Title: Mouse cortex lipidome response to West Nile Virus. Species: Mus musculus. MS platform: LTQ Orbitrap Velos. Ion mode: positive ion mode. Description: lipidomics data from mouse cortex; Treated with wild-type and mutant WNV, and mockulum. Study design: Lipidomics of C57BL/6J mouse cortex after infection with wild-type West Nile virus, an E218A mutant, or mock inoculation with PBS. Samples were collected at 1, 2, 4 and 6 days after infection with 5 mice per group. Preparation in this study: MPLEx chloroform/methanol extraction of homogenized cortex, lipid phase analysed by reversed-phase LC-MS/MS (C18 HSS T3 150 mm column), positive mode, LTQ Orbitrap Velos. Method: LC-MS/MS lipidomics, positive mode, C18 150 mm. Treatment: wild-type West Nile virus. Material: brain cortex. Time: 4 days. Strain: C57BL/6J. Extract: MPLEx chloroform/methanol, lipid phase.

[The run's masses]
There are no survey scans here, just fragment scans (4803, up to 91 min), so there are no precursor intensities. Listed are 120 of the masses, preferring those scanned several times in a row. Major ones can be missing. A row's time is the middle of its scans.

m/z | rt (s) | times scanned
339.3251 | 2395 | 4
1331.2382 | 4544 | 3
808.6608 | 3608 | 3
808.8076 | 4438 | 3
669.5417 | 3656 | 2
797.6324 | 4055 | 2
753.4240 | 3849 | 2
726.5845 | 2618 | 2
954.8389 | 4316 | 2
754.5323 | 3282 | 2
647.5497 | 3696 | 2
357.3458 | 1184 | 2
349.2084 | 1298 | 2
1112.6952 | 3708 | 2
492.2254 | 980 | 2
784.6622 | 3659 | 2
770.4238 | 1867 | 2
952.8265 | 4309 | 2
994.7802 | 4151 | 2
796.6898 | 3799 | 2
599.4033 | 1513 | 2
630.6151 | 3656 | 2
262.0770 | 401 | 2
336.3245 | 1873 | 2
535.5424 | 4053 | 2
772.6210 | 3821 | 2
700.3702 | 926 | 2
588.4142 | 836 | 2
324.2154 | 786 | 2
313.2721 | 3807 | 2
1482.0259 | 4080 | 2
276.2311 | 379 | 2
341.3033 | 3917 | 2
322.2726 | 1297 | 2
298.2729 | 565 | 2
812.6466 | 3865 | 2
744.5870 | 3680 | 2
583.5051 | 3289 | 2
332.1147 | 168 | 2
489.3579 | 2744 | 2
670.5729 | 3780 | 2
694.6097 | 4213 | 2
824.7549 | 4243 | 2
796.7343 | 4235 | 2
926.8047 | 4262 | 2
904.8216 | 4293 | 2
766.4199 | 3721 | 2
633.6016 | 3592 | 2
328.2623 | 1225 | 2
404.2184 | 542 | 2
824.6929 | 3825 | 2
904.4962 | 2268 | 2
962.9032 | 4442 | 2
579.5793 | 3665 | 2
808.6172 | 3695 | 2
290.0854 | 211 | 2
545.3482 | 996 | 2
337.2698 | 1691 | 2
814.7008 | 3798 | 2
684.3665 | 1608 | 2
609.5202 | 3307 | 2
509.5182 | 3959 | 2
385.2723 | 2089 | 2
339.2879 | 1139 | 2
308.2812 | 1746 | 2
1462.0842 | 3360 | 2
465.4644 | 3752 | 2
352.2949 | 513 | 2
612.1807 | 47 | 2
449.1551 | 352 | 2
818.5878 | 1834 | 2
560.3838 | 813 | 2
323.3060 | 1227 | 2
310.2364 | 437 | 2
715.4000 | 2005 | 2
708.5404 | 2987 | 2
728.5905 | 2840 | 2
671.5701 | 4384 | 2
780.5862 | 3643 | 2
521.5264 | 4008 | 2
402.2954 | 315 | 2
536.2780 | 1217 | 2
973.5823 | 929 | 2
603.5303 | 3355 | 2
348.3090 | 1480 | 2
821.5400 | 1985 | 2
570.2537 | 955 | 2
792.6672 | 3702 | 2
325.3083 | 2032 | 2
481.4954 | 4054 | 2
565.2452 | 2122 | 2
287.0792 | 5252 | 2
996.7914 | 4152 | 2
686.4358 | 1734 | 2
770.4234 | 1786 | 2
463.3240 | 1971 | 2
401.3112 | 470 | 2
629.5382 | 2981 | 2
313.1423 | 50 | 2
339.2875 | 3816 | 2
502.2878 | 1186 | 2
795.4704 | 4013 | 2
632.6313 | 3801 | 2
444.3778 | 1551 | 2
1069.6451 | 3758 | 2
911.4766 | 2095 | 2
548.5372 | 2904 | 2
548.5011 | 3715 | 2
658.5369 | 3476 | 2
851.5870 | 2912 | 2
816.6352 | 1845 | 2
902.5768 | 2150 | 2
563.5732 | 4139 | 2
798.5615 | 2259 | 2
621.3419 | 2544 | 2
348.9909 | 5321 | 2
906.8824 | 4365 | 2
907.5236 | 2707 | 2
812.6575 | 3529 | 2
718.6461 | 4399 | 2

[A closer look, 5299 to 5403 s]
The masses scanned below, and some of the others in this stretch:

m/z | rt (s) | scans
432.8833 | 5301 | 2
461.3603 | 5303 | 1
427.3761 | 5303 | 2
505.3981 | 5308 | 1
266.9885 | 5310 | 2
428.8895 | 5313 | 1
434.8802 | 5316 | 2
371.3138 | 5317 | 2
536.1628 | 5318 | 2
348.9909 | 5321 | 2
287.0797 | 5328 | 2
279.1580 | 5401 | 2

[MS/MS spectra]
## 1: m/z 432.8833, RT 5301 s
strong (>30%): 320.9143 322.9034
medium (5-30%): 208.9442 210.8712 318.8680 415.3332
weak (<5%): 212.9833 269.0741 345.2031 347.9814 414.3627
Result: Reads as inorganic or metal-containing ion. A better scan would help confirm this.

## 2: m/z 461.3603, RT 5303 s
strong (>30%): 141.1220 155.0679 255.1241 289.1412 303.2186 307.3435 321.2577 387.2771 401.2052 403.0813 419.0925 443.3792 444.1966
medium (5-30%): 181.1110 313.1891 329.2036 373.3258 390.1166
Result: Best ion formula, uncertain: C29H49O4+. A better scan would help confirm this. Much of the strong signal is not assigned to this ion.

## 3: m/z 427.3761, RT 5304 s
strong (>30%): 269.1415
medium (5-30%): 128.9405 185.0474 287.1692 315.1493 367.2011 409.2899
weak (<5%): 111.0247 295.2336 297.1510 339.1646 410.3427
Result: Composition C26H51O4+; not identified further. A better scan would help confirm this. Much of the strong signal is not assigned to this ion.

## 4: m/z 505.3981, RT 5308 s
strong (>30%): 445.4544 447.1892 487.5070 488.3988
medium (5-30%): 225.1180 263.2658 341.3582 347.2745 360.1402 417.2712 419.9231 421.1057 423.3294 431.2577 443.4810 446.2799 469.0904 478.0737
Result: Best ion formula, uncertain: C30H53N2O4+. A better scan would help confirm this. Much of the strong signal is not assigned to this ion.

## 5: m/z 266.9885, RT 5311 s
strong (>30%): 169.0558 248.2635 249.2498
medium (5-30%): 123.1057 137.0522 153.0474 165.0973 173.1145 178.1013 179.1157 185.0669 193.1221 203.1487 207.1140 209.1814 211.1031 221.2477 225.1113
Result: Reads as inorganic or metal-containing ion. A better scan would help confirm this.

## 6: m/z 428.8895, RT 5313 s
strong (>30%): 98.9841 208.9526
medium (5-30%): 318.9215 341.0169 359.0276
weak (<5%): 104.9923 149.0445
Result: Composition C9H16Cl6O4P+; not identified further.

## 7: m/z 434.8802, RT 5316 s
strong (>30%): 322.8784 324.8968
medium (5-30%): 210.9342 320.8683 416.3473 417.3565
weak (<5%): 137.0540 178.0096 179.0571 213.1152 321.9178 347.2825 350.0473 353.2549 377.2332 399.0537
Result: Reads as inorganic or metal-containing ion.

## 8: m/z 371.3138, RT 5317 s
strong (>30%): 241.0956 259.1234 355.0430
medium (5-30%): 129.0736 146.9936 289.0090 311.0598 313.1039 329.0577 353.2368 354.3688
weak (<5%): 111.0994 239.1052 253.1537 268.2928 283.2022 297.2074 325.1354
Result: Composition C22H43O4+; not identified further. A better scan would help confirm this. Much of the strong signal is not assigned to this ion.

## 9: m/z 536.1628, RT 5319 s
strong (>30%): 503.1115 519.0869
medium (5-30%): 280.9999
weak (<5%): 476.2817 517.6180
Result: Reads as siloxane background ion. A better scan would help confirm this.

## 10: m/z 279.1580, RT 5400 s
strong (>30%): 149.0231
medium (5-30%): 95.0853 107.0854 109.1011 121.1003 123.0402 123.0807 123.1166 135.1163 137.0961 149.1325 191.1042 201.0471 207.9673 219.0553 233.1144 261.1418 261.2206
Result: Likely formula C16H22O4 ([M+H]+, ion C16H23O4+). Likely class: Benzene and substituted derivatives.
Candidates for C16H22O4 [M+H]+, with the chance of each: Dibutyl phthalate, CCCCOC(=O)c1ccccc1C(=O)OCCCC 0.07 | Octyl hydrogen phthalate, CCCCCCCCOC(=O)c1ccccc1C(=O)O 0.03 | other 0.90
Assigned peaks: m/z 149.1325 C11H17+ | m/z 149.0231 C8H5O3+ | m/z 137.0961 C9H13O+ | m/z 135.1163 C10H15+ | m/z 123.1166 C9H15+ | m/z 123.0807 C8H11O+ | m/z 121.1003 C9H13+ | m/z 109.1011 C8H13+ | m/z 107.0854 C8H11+ | m/z 95.0853 C7H11+

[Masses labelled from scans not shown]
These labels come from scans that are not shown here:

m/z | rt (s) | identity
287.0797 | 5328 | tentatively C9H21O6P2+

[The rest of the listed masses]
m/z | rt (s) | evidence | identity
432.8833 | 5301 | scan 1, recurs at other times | probably an inorganic or metal-containing ion (perhaps background, or a peak's tail)
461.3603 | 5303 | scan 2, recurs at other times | tentatively C29H49O4+ (the spectrum may be mixed) (perhaps background, or a peak's tail)
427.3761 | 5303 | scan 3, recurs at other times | probably C26H51O4+ (the spectrum may be mixed) (perhaps background, or a peak's tail)
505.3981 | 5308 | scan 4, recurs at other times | tentatively C30H53N2O4+ (the spectrum may be mixed) (perhaps background, or a peak's tail)
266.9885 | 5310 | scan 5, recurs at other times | probably an inorganic or metal-containing ion (perhaps background, or a peak's tail)
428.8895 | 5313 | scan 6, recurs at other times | probably C9H16Cl6O4P+ (perhaps background, or a peak's tail)
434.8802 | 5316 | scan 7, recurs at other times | probably an inorganic or metal-containing ion (perhaps background, or a peak's tail)
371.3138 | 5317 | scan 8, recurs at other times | probably C22H43O4+ (the spectrum may be mixed) (perhaps background, or a peak's tail)
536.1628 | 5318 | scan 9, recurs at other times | probably a siloxane background ion (perhaps background, or a peak's tail)
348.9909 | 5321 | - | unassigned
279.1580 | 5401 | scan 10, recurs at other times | probably C16H22O4 [M+H]+ (perhaps background, or a peak's tail)